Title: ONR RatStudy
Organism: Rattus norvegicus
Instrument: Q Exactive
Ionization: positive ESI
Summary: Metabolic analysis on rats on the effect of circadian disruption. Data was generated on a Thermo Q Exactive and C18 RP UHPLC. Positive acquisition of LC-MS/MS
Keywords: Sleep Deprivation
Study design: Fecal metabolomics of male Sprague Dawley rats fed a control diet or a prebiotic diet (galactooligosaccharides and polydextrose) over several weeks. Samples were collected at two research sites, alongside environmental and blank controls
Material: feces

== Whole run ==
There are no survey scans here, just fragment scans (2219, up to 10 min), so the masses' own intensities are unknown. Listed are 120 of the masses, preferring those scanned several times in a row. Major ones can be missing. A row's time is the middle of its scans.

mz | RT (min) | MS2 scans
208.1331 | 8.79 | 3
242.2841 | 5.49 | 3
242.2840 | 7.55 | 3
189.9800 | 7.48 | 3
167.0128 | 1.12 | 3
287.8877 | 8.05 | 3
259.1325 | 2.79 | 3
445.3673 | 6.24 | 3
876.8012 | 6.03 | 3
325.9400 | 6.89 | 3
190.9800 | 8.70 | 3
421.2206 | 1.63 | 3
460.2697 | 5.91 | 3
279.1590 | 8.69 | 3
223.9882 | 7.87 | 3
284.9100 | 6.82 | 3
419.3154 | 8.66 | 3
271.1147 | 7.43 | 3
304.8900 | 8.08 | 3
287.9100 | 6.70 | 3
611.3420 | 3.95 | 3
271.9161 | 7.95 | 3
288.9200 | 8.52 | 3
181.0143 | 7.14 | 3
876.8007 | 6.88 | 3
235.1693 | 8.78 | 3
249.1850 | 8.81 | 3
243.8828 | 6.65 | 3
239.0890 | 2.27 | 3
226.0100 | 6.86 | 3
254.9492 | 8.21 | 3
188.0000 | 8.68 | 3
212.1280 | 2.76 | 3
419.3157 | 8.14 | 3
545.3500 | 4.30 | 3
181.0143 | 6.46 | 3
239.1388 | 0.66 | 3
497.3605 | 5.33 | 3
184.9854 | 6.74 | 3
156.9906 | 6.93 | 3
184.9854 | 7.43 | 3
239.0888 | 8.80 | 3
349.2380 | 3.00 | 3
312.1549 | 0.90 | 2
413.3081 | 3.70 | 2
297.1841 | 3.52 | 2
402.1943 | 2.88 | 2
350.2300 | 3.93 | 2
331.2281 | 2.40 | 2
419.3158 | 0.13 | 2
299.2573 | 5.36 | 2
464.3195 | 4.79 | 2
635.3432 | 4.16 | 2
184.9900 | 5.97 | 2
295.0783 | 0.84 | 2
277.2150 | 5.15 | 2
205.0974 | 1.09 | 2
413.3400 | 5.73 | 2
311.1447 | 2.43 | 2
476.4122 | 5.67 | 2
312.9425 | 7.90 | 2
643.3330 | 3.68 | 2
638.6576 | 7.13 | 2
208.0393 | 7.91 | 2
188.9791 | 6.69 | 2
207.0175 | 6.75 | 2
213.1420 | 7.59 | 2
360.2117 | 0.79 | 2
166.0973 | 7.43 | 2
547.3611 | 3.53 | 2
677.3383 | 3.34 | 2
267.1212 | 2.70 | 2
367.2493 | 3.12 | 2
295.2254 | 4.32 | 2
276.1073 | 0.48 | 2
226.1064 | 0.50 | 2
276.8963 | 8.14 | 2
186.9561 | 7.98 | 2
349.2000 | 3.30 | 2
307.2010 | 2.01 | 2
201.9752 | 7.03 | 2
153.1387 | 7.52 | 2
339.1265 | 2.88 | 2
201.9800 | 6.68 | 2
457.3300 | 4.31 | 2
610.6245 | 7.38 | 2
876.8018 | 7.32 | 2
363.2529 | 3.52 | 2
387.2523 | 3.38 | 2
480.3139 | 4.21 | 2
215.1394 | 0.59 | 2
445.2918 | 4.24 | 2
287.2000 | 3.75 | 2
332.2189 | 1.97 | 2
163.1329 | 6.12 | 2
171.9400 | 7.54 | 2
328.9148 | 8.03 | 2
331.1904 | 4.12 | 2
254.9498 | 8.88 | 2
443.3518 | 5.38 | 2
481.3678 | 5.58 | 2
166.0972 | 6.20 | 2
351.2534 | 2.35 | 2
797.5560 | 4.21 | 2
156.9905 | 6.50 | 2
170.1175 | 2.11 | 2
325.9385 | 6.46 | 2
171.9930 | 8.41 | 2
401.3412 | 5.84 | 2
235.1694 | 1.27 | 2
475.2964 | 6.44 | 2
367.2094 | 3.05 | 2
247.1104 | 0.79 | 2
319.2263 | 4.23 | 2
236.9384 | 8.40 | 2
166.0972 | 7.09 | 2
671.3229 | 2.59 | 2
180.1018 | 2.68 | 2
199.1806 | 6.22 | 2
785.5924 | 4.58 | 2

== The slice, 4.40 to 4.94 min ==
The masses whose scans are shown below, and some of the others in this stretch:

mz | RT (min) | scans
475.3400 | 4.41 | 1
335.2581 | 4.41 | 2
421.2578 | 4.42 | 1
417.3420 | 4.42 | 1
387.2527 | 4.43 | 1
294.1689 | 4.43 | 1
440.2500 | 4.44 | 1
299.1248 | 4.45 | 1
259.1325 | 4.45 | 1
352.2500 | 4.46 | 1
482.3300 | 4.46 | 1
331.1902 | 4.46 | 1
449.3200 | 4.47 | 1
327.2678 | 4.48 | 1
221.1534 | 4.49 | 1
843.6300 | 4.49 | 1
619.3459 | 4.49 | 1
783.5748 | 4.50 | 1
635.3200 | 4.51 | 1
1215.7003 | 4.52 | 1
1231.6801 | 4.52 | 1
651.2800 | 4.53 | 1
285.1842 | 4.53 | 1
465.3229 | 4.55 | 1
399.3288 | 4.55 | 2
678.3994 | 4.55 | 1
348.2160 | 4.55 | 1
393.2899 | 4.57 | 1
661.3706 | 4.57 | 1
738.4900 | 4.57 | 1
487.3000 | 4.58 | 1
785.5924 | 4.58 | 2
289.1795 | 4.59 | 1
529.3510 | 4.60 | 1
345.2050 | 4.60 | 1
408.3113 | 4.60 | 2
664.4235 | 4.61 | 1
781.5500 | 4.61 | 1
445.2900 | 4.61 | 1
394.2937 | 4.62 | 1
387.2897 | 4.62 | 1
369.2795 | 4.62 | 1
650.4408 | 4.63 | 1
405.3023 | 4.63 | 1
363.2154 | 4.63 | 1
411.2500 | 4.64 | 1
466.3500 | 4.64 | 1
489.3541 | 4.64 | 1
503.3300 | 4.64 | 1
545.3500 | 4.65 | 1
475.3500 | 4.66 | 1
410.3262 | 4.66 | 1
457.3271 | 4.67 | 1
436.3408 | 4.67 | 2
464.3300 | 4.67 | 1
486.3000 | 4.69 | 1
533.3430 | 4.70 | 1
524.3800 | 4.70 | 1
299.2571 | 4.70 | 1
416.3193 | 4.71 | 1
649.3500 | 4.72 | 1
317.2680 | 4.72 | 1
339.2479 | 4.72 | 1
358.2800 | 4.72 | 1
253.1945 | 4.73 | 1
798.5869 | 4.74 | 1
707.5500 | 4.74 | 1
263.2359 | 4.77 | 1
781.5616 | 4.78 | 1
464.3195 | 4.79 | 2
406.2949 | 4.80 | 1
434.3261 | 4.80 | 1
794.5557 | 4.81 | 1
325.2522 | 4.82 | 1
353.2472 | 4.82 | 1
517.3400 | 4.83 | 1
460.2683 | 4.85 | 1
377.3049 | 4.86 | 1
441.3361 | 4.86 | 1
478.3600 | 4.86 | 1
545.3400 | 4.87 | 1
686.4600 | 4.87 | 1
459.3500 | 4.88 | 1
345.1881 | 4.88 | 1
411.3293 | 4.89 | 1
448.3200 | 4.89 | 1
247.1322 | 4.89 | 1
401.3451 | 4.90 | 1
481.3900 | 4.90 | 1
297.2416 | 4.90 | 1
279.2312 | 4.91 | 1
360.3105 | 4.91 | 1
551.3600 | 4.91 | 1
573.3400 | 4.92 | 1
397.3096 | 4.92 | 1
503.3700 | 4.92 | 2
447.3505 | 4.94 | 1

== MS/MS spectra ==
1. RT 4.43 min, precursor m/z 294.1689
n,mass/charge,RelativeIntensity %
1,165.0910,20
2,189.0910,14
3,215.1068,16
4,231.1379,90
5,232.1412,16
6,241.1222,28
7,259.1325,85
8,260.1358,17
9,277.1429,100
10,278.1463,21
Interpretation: Likely formula C16H20O4 ([M+NH4]+, ion C16H24NO4+). Estimated probability 0.97.
Fragment ions:
- m/z 165.0910 C10H13O2+
- m/z 189.0910 C12H13O2+
- m/z 215.1068 C14H15O2+
- m/z 231.1379 C15H19O2+ (CH5NO2 lost)
- m/z 241.1222 C16H17O2+ (2 H2O + NH3 lost)
- m/z 259.1325 C16H19O3+ (H2O + NH3 lost)
- m/z 277.1429 C16H21O4+ (NH3 lost)
Candidates for C16H20O4 [M+NH4]+, with the chance of each:
- CC1=C(C)C(=O)C(CCC2(C)CCC(=O)O2)=C(C)C1=O (0.24)
- CC(=CCC1=C(C)C(=O)C(C)=C(C)C1=O)CCC(=O)O (0.16)
- none of these (0.60)

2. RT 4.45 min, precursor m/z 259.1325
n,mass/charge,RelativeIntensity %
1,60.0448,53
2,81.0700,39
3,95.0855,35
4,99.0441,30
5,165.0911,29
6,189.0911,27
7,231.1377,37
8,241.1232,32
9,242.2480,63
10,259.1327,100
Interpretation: Comes out with scan 1, and the two masses fit one molecule, C16H20O4, as [M+NH4]+ there and [M+H-H2O]+ here. So this ion is probably C16H19O3+.
Fragment ions:
- m/z 81.0700 C6H9+
- m/z 95.0855 C7H11+
- m/z 99.0441 C5H7O2+
- m/z 165.0911 C10H13O2+ (C6H6O lost)
- m/z 189.0911 C12H13O2+ (C4H6O lost)
- m/z 231.1377 C15H19O2+ (CO lost)
- m/z 241.1232 C16H17O2+ (H2O lost)
- m/z 259.1327 precursor

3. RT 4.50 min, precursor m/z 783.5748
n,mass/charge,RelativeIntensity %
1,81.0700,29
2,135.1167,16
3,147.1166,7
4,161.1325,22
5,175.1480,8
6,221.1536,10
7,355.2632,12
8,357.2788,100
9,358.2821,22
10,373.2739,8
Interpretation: Ion formula probably C48H79O8+. Estimated probability 0.58.
Fragment ions:
- m/z 81.0700 C6H9+
- m/z 135.1167 C10H15+
- m/z 147.1166 C11H15+
- m/z 161.1325 C12H17+
- m/z 175.1480 C13H19+
- m/z 221.1536 C14H21O2+
- m/z 355.2632 C24H35O2+
- m/z 357.2788 C24H37O2+
- m/z 373.2739 C24H37O3+
Candidates for C48H78O8 [M+H]+, with the chance of each:
- CC(CCC(=O)O)C1CCC2C3C(O)CC4CC(OC(=O)CCC(C)C5CCC6C7C(O)CC8CC(O)CCC8(C)C7CC(O)C56C)CCC4(C)C3CCC12C (0.08)
- CC(CCC(=O)OC1CCC2(C)C(C1)CC(O)C1C2CC(O)C2(C)C(C(C)CCC(=O)O)CCC12)C1CCC2C3CCC4CC(O)CCC4(C)C3CC(O)C12C (0.03)
- none of these (0.89)

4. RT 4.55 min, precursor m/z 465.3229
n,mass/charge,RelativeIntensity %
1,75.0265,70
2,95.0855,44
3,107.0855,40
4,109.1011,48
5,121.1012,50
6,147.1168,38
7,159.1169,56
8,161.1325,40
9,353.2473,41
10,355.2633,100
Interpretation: Likely formula C27H44O6 ([M+H]+, ion C27H45O6+). Estimated probability 0.72.
Fragment ions:
- m/z 95.0855 C7H11+
- m/z 107.0855 C8H11+
- m/z 109.1011 C8H13+
- m/z 147.1168 C11H15+
- m/z 159.1169 C12H15+
- m/z 161.1325 C12H17+
- m/z 353.2473 C24H33O2+
- m/z 355.2633 C24H35O2+

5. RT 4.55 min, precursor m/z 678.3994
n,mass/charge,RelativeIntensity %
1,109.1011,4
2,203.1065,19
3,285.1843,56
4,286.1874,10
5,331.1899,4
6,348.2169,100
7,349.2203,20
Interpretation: Ion formula probably C40H56NO8+. Another ion of the same compound would help confirm this. Estimated probability 0.72.
Fragment ions:
- m/z 109.1011 C8H13+
- m/z 203.1065 C13H15O2+
- m/z 285.1843 C19H25O2+
- m/z 331.1899 C20H27O4+
- m/z 348.2169 C20H30NO4+

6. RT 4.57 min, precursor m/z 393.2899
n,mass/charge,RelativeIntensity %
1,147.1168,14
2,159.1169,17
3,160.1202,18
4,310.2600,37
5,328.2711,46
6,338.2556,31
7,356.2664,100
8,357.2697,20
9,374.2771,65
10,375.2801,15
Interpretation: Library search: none. No formula scored well. Fragments with one fitting formula: 159.1169 C12H15+, 147.1168 C11H15+.

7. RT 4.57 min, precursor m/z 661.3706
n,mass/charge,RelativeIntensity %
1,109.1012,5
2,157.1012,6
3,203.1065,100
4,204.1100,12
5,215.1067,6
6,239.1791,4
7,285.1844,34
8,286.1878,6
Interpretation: Ion formula probably C40H53O8+. Estimated probability 0.59.
Fragment ions:
- m/z 109.1012 C8H13+
- m/z 157.1012 C12H13+
- m/z 203.1065 C13H15O2+
- m/z 215.1067 C14H15O2+
- m/z 239.1791 C18H23+
- m/z 285.1844 C19H25O2+
Candidates for C20H26O4 [2M+H]+, with the chance of each:
- CC(C(=O)O)c1ccc2c(c1)CCC1C(C)(C(=O)O)CCCC21C (0.26)
- none of these (0.74)

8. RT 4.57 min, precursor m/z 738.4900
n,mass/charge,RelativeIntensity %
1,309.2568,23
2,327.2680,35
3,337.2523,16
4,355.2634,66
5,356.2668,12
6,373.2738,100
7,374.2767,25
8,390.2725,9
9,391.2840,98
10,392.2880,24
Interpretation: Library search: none. No formula scored well.

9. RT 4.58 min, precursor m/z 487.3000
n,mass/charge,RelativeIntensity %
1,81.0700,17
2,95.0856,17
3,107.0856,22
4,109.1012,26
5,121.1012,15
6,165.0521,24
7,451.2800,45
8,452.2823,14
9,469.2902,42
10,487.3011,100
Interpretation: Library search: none. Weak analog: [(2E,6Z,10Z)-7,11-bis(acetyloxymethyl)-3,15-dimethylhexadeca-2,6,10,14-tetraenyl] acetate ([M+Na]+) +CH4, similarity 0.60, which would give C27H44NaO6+. No formula scored well. Mass differences fit H2O to 469.2902, 2 H2O to 451.2800. Fragments with one fitting formula: 109.1012 C8H13+, 107.0856 C8H11+, 95.0856 C7H11+, 81.0700 C6H9+.

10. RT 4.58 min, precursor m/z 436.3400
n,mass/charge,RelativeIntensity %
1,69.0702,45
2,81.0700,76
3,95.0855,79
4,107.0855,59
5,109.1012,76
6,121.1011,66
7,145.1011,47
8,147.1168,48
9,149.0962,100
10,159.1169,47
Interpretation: Likely formula C26H42O4 ([M+NH4]+, ion C26H46NO4+). This scan alone may not settle the call. Estimated probability 0.77.
Fragment ions:
- m/z 69.0702 C5H9+
- m/z 81.0700 C6H9+
- m/z 95.0855 C7H11+
- m/z 107.0855 C8H11+
- m/z 109.1012 C8H13+
- m/z 145.1011 C11H13+
- m/z 147.1168 C11H15+
- m/z 149.0962 C10H13O+
- m/z 159.1169 C12H15+

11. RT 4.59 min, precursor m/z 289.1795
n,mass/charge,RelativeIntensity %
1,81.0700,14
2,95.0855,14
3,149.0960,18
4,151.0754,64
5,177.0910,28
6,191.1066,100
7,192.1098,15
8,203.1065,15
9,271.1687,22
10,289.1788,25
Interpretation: Ion formula C18H25O3+; adduct and structure open. Estimated probability 0.99.
Fragment ions:
- m/z 81.0700 C6H9+
- m/z 95.0855 C7H11+
- m/z 149.0960 C10H13O+
- m/z 151.0754 C9H11O2+
- m/z 177.0910 C11H13O2+
- m/z 191.1066 C12H15O2+ (C6H10O lost)
- m/z 203.1065 C13H15O2+ (C5H10O lost)
- m/z 271.1687 C18H23O2+ (H2O lost)
- m/z 289.1788 precursor

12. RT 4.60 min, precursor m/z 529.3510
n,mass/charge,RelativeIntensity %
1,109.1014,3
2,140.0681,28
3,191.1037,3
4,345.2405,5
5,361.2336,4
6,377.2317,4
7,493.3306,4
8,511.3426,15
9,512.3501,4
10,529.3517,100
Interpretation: Likely formula C30H50O6 ([M+Na]+, ion C30H50NaO6+). Estimated probability 0.95.
Fragment ions:
- m/z 109.1014 C8H13+
- m/z 191.1037 C10H16NaO2+
- m/z 361.2336 C20H34NaO4+
- m/z 511.3426 C30H48NaO5+ (H2O lost)
- m/z 512.3501 C30H49NaO5+•
- m/z 529.3517 precursor

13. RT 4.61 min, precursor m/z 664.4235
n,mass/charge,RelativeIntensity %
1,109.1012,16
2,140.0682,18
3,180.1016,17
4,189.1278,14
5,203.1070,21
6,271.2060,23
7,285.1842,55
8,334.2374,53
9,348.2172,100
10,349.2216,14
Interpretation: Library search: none. No formula scored well. Fragments with one fitting formula: 109.1012 C8H13+.

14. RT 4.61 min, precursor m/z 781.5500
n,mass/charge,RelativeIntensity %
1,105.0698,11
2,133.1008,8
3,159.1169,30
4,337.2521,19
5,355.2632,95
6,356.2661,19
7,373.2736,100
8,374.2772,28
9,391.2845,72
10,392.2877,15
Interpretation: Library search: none. No formula scored well. Fragments with one fitting formula: 159.1169 C12H15+, 133.1008 C10H13+, 105.0698 C8H9+.

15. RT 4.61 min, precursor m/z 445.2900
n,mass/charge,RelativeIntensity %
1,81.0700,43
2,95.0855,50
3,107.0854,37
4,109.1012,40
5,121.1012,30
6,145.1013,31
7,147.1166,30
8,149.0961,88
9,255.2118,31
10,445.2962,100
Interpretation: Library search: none. Candidate ion formulas, none certain: C22H41N2O7+ 0.59. The first would be C22H40N2O7 as [M+H]+. If C22H41N2O7+: assigned product ions: 255.2118 C19H27+, 149.0961 C10H13O+, 147.1166 C11H15+, 145.1013 C11H13+, 109.1012 C8H13+, 107.0854 C8H11+, 95.0855 C7H11+, 81.0700 C6H9+.

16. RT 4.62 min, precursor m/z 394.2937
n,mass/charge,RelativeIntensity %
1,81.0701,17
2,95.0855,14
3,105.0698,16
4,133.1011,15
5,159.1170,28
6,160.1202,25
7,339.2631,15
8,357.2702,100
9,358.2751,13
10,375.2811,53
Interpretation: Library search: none. No formula scored well. Fragments with one fitting formula: 159.1170 C12H15+, 133.1011 C10H13+, 105.0698 C8H9+, 95.0855 C7H11+, 81.0701 C6H9+.

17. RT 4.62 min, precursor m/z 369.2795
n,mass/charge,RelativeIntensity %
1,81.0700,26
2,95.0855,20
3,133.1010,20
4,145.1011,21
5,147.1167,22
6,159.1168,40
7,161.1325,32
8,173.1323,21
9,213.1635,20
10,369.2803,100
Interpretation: Ion formula C25H37O2+; adduct and structure open. Estimated probability 1.00.
Fragment ions:
- m/z 81.0700 C6H9+
- m/z 95.0855 C7H11+
- m/z 133.1010 C10H13+
- m/z 145.1011 C11H13+
- m/z 147.1167 C11H15+
- m/z 159.1168 C12H15+
- m/z 161.1325 C12H17+
- m/z 173.1323 C13H17+
- m/z 213.1635 C16H21+
- m/z 369.2803 precursor

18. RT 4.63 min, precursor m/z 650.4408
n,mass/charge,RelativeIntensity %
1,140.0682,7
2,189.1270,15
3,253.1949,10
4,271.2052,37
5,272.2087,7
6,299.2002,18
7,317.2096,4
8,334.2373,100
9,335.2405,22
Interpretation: Ion formula probably C40H60NO6+. Another ion of the same compound would help confirm this. Estimated probability 0.75.
Fragment ions:
- m/z 189.1270 C13H17O+
- m/z 253.1949 C19H25+
- m/z 271.2052 C19H27O+
- m/z 299.2002 C20H27O2+
- m/z 317.2096 C20H29O3+
- m/z 334.2373 C20H32NO3+

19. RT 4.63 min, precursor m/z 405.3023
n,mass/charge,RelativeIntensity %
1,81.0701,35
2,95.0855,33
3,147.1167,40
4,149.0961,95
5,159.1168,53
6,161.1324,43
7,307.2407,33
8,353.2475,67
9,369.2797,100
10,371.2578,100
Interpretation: Likely formula C25H40O4 ([M+H]+, ion C25H41O4+). Estimated probability 0.77. Likely class: Steroids and steroid derivatives.
Fragment ions:
- m/z 81.0701 C6H9+
- m/z 95.0855 C7H11+
- m/z 147.1167 C11H15+
- m/z 149.0961 C10H13O+
- m/z 159.1168 C12H15+
- m/z 161.1324 C12H17+
- m/z 307.2407 C23H31+
- m/z 353.2475 C24H33O2+
- m/z 369.2797 C25H37O2+ (2 H2O lost)
- m/z 371.2578 C24H35O3+
Candidates for C25H40O4 [M+H]+, with the chance of each:
- COC(=O)CCC(C)C1CCC2C3C(O)CC4=CC(O)CCC4(C)C3CCC12C (0.07)
- COC(=O)CCC(C)C1CCC2C3CCC4CC(O)CCC4(C)C34OC4CC12C (0.05)
- none of these (0.88)

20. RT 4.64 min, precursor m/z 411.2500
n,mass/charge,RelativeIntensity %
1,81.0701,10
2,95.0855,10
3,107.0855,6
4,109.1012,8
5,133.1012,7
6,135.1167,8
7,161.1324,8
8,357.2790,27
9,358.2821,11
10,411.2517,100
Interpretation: Ion formula probably C24H36NaO4+. This scan alone may not settle the call. Estimated probability 0.70.
Fragment ions:
- m/z 81.0701 C6H9+
- m/z 95.0855 C7H11+
- m/z 107.0855 C8H11+
- m/z 109.1012 C8H13+
- m/z 133.1012 C10H13+
- m/z 135.1167 C10H15+
- m/z 161.1324 C12H17+
- m/z 411.2517 precursor

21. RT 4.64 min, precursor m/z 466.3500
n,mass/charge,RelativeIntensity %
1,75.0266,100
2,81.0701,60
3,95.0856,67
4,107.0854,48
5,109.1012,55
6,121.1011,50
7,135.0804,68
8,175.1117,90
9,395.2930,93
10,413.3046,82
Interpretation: Likely formula C27H44O5 ([M+NH4]+, ion C27H48NO5+). Estimated probability 0.97. Likely class: Steroids and steroid derivatives.
Fragment ions:
- m/z 81.0701 C6H9+
- m/z 95.0856 C7H11+
- m/z 107.0854 C8H11+
- m/z 109.1012 C8H13+
- m/z 135.0804 C9H11O+
- m/z 175.1117 C12H15O+
- m/z 395.2930 C27H39O2+
- m/z 413.3046 C27H41O3+ (2 H2O + NH3 lost)

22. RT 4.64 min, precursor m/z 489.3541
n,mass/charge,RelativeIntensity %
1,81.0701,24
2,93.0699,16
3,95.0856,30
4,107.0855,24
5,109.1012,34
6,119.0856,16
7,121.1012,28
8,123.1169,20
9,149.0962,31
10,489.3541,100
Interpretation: Ion formula C30H49O5+; adduct and structure open. Estimated probability 1.00. Likely class: Prenol lipids.
Fragment ions:
- m/z 81.0701 C6H9+
- m/z 93.0699 C7H9+
- m/z 95.0856 C7H11+
- m/z 107.0855 C8H11+
- m/z 109.1012 C8H13+
- m/z 119.0856 C9H11+
- m/z 123.1169 C9H15+
- m/z 149.0962 C10H13O+
- m/z 489.3541 precursor

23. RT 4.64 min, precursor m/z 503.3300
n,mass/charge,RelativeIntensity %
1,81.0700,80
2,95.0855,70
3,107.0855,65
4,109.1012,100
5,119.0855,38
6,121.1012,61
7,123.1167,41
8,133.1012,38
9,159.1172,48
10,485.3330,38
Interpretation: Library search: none. Candidate ion formulas, none certain: C29H47N2O3S+ 0.17; C37H43O+ 0.12. Fragments with one fitting formula: 159.1172 C12H15+, 133.1012 C10H13+, 123.1167 C9H15+, 119.0855 C9H11+, 109.1012 C8H13+, 107.0855 C8H11+, 95.0855 C7H11+, 81.0700 C6H9+.

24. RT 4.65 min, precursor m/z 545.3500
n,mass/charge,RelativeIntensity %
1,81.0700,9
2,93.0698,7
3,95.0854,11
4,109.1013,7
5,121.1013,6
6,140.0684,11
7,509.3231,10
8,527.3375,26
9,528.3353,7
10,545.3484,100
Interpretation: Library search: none. No formula scored well. Mass differences fit H2O to 527.3375. Fragments with one fitting formula: 109.1013 C8H13+, 95.0854 C7H11+, 93.0698 C7H9+, 81.0700 C6H9+.

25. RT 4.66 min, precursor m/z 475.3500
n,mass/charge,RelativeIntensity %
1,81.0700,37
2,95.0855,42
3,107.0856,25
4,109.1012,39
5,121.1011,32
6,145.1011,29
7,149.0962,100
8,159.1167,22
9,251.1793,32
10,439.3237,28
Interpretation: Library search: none. Candidate ion formulas, none certain: C28H47N2O4+ 0.22; C23H47N4O6+ 0.19. Fragments with one fitting formula: 159.1167 C12H15+, 145.1011 C11H13+, 109.1012 C8H13+, 107.0856 C8H11+, 95.0855 C7H11+, 81.0700 C6H9+.

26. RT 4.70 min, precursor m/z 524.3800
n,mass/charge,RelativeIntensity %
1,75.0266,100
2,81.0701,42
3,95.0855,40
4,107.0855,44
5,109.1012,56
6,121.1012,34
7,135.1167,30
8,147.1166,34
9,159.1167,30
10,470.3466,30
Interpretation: Likely formula C30H53NO4S ([M+H]+, ion C30H54NO4S+). Estimated probability 0.95. Likely class: Steroids and steroid derivatives.
Fragment ions:
- m/z 75.0266 C3H7S+
- m/z 81.0701 C6H9+
- m/z 95.0855 C7H11+
- m/z 107.0855 C8H11+
- m/z 109.1012 C8H13+
- m/z 135.1167 C10H15+
- m/z 147.1166 C11H15+
- m/z 159.1167 C12H15+
- m/z 470.3466 C30H48NOS+ (3 H2O lost)
Candidates for C30H53NO4S [M+H]+, with the chance of each:
- CSCCNC(=O)C(C)CCCC(C)C1CCC2C3C(O)CC4CC(O)CCC4(C)C3CC(O)C12C (in silico) (0.22)
- none of these (0.78)

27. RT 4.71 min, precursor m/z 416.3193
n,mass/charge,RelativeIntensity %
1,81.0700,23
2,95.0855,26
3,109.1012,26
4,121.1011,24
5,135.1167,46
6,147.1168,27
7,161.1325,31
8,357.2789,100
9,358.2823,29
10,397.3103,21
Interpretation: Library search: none. No formula scored well. Fragments with one fitting formula: 161.1325 C12H17+, 147.1168 C11H15+, 135.1167 C10H15+, 109.1012 C8H13+, 95.0855 C7H11+, 81.0700 C6H9+.

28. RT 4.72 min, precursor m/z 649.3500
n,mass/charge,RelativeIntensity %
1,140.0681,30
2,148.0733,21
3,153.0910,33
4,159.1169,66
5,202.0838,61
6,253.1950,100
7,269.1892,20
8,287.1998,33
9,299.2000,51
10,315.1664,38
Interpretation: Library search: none. No formula scored well. Fragments with one fitting formula: 159.1169 C12H15+.

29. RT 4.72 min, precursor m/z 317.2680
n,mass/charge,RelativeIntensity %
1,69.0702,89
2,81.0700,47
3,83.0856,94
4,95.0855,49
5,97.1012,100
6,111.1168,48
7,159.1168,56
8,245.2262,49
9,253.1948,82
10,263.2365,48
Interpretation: Likely 9,10-Dihydroxystearic acid, CCCCCCCCC(O)C(O)CCCCCCCC(=O)O or a close isomer (C18H36O4, [M+H]+). Estimated probability 0.82.
Fragment ions:
- m/z 69.0702 C5H9+
- m/z 81.0700 C6H9+
- m/z 83.0856 C6H11+
- m/z 95.0855 C7H11+
- m/z 97.1012 C7H13+
- m/z 111.1168 C8H15+
- m/z 159.1168 C12H15+
- m/z 245.2262 C18H29+
- m/z 263.2365 C18H31O+ (3 H2O lost)

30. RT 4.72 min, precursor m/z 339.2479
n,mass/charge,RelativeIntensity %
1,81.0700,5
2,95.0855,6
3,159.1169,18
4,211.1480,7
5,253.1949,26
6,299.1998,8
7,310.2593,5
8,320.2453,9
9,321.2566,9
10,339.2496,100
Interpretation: Comes out with scan 29, and together they fit one molecule, C18H36O4, as [M+H]+ there and [M+Na]+ here. So this ion is probably C18H36NaO4+.

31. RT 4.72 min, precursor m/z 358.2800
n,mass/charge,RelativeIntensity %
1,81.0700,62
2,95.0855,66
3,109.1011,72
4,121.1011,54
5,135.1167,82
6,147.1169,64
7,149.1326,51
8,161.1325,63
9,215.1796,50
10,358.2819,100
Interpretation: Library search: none. No formula scored well. Fragments with one fitting formula: 149.1326 C11H17+, 147.1169 C11H15+, 135.1167 C10H15+, 109.1011 C8H13+, 95.0855 C7H11+, 81.0700 C6H9+.

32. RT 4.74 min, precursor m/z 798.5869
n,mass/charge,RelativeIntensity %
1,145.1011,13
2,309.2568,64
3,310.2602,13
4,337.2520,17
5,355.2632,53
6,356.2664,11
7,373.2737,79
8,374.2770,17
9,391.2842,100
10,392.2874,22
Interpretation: Likely 12-Ketolithocholic acid, CC(CCC(=O)O)C1CCC2C3CCC4CC(O)CCC4(C)C3CC(=O)C12C or a close isomer (C24H38O4, [2M+NH4]+). Another ion of the same compound would help confirm this. Estimated probability 0.77.
Fragment ions:
- m/z 145.1011 C11H13+
- m/z 309.2568 C23H33+
- m/z 337.2520 C24H33O+
- m/z 355.2632 C24H35O2+
- m/z 373.2737 C24H37O3+
- m/z 391.2842 C24H39O4+

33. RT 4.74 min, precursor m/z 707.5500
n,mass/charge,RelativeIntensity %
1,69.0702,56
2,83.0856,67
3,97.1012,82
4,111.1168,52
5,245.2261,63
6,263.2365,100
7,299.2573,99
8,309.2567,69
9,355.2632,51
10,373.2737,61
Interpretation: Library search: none. No formula scored well. Fragments with one fitting formula: 111.1168 C8H15+, 97.1012 C7H13+, 83.0856 C6H11+, 69.0702 C5H9+.

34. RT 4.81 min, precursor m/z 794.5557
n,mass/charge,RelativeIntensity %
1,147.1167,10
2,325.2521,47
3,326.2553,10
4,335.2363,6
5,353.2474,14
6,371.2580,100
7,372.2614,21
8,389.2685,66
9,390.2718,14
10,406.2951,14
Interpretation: Tentatively 3,12-Diketocholanic acid, CC(CCC(=O)O)C1CCC2C3CCC4CC(=O)CCC4(C)C3CC(=O)C12C (C24H36O4, [2M+NH4]+). Another ion of the same compound would help confirm this. Estimated probability 0.58.
Fragment ions:
- m/z 147.1167 C11H15+
- m/z 325.2521 C23H33O+
- m/z 335.2363 C24H31O+
- m/z 353.2474 C24H33O2+
- m/z 371.2580 C24H35O3+
- m/z 389.2685 C24H37O4+
- m/z 406.2951 C24H40NO4+

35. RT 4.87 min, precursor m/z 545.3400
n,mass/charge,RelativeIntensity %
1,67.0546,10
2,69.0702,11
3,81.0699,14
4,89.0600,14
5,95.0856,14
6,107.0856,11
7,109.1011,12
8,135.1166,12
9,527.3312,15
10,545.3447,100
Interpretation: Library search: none. Candidate ion formulas, none certain: C27H49N2O9+ 0.17. Mass differences fit H2O to 527.3312. Fragments with one fitting formula: 135.1166 C10H15+, 109.1011 C8H13+, 107.0856 C8H11+, 95.0856 C7H11+, 89.0600 C4H9O2+, 81.0699 C6H9+, 69.0702 C5H9+, 67.0546 C5H7+. Commonly read as 89.0600 (polyethylene glycol unit), though other structures fit.

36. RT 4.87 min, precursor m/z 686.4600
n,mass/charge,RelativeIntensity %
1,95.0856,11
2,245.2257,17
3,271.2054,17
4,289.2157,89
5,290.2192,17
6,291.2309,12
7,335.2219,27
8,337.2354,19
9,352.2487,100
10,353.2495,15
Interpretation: Ion formula probably C40H64NO8+. Another ion of the same compound would help confirm this. Estimated probability 0.54.
Fragment ions:
- m/z 95.0856 C7H11+
- m/z 245.2257 C18H29+
- m/z 271.2054 C19H27O+
- m/z 289.2157 C19H29O2+
- m/z 291.2309 C19H31O2+
- m/z 335.2219 C20H31O4+
- m/z 337.2354 C20H33O4+
- m/z 352.2487 C20H34NO4+

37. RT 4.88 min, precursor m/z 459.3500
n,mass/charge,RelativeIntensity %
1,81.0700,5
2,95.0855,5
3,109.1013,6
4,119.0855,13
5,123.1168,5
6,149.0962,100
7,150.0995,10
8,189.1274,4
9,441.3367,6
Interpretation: Ion formula probably C29H47O4+. Estimated probability 0.52.
Fragment ions:
- m/z 81.0700 C6H9+
- m/z 95.0855 C7H11+
- m/z 109.1013 C8H13+
- m/z 119.0855 C9H11+
- m/z 123.1168 C9H15+
- m/z 149.0962 C10H13O+
- m/z 189.1274 C13H17O+
- m/z 441.3367 C29H45O3+ (H2O lost)

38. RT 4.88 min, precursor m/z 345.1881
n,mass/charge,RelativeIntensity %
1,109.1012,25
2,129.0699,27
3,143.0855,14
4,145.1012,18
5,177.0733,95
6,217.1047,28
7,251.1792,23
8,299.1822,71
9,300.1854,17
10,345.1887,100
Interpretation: Likely formula C21H28O2S ([M+H]+, ion C21H29O2S+). Estimated probability 0.86.
Fragment ions:
- m/z 109.1012 C8H13+
- m/z 129.0699 C10H9+
- m/z 143.0855 C11H11+
- m/z 145.1012 C11H13+
- m/z 177.0733 C11H13S+
- m/z 217.1047 C14H17S+
- m/z 251.1792 C19H23+ (C2H6O2S lost)
- m/z 299.1822 C20H27S+ (CH2O2 lost)
- m/z 345.1887 precursor

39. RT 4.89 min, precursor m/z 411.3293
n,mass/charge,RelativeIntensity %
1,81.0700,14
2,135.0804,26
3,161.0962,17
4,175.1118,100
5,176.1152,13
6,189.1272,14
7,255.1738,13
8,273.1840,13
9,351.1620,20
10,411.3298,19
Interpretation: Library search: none. Candidate ion formulas, none certain: C25H47O2S+ 0.56. If C25H47O2S+: fragment formulas: 189.1272 C13H17O+, 175.1118 C12H15O+, 161.0962 C11H13O+, 135.0804 C9H11O+, 81.0700 C6H9+.

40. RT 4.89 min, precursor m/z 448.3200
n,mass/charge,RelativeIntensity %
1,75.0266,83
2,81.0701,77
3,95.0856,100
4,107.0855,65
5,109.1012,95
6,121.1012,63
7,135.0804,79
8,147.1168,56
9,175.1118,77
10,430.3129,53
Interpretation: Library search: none. No formula scored well. Fragments with one fitting formula: 147.1168 C11H15+, 109.1012 C8H13+, 107.0855 C8H11+, 95.0856 C7H11+, 81.0701 C6H9+.

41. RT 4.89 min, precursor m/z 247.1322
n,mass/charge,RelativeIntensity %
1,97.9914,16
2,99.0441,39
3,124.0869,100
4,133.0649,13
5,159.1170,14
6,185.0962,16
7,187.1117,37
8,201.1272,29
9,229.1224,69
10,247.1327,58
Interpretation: Ion formula C15H19O3+; adduct and structure open. Estimated probability 1.00.
Fragment ions:
- m/z 99.0441 C5H7O2+
- m/z 133.0649 C9H9O+
- m/z 159.1170 C12H15+ (C3H4O3 lost)
- m/z 185.0962 C13H13O+ (C2H6O2 lost)
- m/z 187.1117 C13H15O+ (C2H4O2 lost)
- m/z 201.1272 C14H17O+ (CH2O2 lost)
- m/z 229.1224 C15H17O2+ (H2O lost)
- m/z 247.1327 precursor

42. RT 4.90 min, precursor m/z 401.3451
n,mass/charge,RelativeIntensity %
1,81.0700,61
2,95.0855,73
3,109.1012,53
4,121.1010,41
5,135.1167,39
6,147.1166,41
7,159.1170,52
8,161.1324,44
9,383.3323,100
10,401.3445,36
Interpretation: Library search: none. No formula scored well. Fragments with one fitting formula: 161.1324 C12H17+, 159.1170 C12H15+, 147.1166 C11H15+, 135.1167 C10H15+, 109.1012 C8H13+, 95.0855 C7H11+, 81.0700 C6H9+.

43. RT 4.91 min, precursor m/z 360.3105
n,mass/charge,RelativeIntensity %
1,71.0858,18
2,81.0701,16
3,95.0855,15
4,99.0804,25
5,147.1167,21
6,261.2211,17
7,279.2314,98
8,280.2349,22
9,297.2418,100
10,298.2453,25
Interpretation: Likely formula C20H38O4 ([M+NH4]+, ion C20H42NO4+). Estimated probability 0.91. Likely class: Fatty Acyls.
Fragment ions:
- m/z 71.0858 C5H11+
- m/z 81.0701 C6H9+
- m/z 95.0855 C7H11+
- m/z 99.0804 C6H11O+
- m/z 147.1167 C11H15+
- m/z 261.2211 C18H29O+
- m/z 279.2314 C18H31O2+
- m/z 297.2418 C18H33O3+

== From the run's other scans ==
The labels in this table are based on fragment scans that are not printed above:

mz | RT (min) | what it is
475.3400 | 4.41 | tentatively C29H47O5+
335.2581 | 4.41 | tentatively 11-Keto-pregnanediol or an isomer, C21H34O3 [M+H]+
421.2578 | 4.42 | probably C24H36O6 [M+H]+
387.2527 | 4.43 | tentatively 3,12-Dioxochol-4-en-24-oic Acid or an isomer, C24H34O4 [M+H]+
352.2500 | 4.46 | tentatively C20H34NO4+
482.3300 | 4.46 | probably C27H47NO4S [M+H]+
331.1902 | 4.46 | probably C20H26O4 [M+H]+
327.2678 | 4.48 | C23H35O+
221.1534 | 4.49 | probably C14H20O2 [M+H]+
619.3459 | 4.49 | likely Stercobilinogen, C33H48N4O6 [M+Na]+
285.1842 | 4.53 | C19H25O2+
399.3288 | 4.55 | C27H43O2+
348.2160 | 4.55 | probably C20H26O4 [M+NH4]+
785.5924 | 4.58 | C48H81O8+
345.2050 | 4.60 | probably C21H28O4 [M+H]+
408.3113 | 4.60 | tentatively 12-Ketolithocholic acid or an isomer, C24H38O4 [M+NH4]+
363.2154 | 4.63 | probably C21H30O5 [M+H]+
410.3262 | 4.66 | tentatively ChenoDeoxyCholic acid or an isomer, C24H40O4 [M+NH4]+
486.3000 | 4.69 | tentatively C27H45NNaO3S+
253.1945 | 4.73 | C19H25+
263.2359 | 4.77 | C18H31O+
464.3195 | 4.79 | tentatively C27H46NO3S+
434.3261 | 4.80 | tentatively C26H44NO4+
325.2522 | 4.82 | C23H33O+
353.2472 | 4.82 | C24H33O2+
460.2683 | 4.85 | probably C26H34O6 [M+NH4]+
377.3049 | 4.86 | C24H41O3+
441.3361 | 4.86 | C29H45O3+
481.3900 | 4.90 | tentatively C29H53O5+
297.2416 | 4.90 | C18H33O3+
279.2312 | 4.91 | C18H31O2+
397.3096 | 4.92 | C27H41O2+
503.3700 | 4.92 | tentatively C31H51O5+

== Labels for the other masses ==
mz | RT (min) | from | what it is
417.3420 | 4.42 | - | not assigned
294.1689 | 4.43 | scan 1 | probably C16H20O4 [M+NH4]+
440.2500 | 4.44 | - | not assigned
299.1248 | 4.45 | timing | probably [M+Na]+ of the molecule that gives 294.1689 (C16H20O4)
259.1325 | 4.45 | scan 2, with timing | probably [M+H-H2O]+ of the molecule that gives 294.1689 (C16H20O4)
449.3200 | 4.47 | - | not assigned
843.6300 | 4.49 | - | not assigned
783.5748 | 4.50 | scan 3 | tentatively C48H79O8+
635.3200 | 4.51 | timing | probably [M+K]+ of the molecule that gives 619.3459 (likely Stercobilinogen)
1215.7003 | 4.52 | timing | probably [2M+Na]+ of the molecule that gives 619.3459 (likely Stercobilinogen)
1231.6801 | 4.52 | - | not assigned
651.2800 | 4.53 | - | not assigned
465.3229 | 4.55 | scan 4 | probably C27H44O6 [M+H]+
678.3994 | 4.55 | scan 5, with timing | probably [2M+NH4]+ of the molecule that gives 348.2160 (C20H26O4)
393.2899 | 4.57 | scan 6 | not assigned
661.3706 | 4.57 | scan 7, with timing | probably [2M+H]+ of the molecule that gives 348.2160 (C20H26O4)
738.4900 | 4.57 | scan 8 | not assigned
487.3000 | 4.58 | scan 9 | not assigned
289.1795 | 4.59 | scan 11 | C18H25O3+
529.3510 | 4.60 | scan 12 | probably C30H50O6 [M+Na]+
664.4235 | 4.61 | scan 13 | not assigned
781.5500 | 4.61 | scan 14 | not assigned
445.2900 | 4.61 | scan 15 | not assigned
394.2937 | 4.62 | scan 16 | not assigned
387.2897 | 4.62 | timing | probably [M+H-H2O]+ of the molecule that gives 405.3023 (C25H40O4)
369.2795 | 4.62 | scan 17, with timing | probably [M+H-2H2O]+ of the molecule that gives 405.3023 (C25H40O4)
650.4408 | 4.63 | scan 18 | tentatively C40H60NO6+
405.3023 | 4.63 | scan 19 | probably C25H40O4 [M+H]+
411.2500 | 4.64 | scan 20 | tentatively C24H36NaO4+
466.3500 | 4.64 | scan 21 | probably C27H44O5 [M+NH4]+
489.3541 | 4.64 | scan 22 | C30H49O5+
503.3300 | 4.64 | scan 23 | not assigned
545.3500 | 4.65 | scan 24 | not assigned
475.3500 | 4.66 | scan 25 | not assigned
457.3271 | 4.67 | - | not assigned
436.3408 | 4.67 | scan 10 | probably C26H42O4 [M+NH4]+
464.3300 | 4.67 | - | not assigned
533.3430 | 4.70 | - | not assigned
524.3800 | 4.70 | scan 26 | probably C30H53NO4S [M+H]+
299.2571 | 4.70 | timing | probably [M+H-H2O]+ of the molecule that gives 317.2680 (likely 9,10-Dihydroxystearic acid or an isomer)
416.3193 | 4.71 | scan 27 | not assigned
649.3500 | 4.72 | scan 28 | not assigned
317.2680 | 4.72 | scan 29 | likely 9,10-Dihydroxystearic acid or an isomer, C18H36O4 [M+H]+
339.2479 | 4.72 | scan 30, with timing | probably [M+Na]+ of the molecule that gives 317.2680 (likely 9,10-Dihydroxystearic acid or an isomer)
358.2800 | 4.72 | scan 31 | not assigned
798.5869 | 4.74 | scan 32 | likely 12-Ketolithocholic acid or an isomer, C24H38O4 [2M+NH4]+
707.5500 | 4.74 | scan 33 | not assigned
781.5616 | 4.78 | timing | probably [2M+H]+ of the molecule that gives 798.5869 (likely 12-Ketolithocholic acid or an isomer)
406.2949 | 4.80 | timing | probably [M+NH4]+ of the molecule that gives 794.5557 (tentatively 3,12-Diketocholanic acid)
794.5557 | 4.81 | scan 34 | tentatively 3,12-Diketocholanic acid, C24H36O4 [2M+NH4]+
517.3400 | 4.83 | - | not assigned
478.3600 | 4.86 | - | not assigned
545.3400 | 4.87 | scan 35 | not assigned
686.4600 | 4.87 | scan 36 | tentatively C40H64NO8+
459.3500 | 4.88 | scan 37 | tentatively C29H47O4+
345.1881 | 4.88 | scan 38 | probably C21H28O2S [M+H]+
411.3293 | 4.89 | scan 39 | not assigned
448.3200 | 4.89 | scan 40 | not assigned
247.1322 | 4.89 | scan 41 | C15H19O3+
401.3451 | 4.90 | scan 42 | not assigned
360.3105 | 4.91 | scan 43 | probably C20H38O4 [M+NH4]+
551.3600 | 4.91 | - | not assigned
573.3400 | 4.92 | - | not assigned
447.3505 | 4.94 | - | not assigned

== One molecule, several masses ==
- At 4.43 min, 3 masses probably come from one molecule, C16H20O4: 294.1689 [M+NH4]+, 299.1248 [M+Na]+ and 259.1325 [M+H-H2O]+.
- At 4.49 min, 3 masses probably come from one molecule, likely Stercobilinogen (C33H48N4O6): 619.3459 [M+Na]+, 635.3200 [M+K]+ and 1215.7003 [2M+Na]+.
- At 4.55 min, 3 masses probably come from one molecule, C20H26O4: 348.2160 [M+NH4]+, 661.3706 [2M+H]+ and 678.3994 [2M+NH4]+.
- At 4.63 min, 3 masses probably come from one molecule, C25H40O4: 405.3023 [M+H]+, 387.2897 [M+H-H2O]+ and 369.2795 [M+H-2H2O]+.
- At 4.72 min, 3 masses probably come from one molecule, likely 9,10-Dihydroxystearic acid or an isomer (C18H36O4): 317.2680 [M+H]+, 339.2479 [M+Na]+ and 299.2571 [M+H-H2O]+.
- At 4.74 min, 2 masses probably come from one molecule, likely 12-Ketolithocholic acid or an isomer (C24H38O4): 798.5869 [2M+NH4]+ and 781.5616 [2M+H]+.
- At 4.81 min, 2 masses probably come from one molecule, tentatively 3,12-Diketocholanic acid (C24H36O4): 794.5557 [2M+NH4]+ and 406.2949 [M+NH4]+.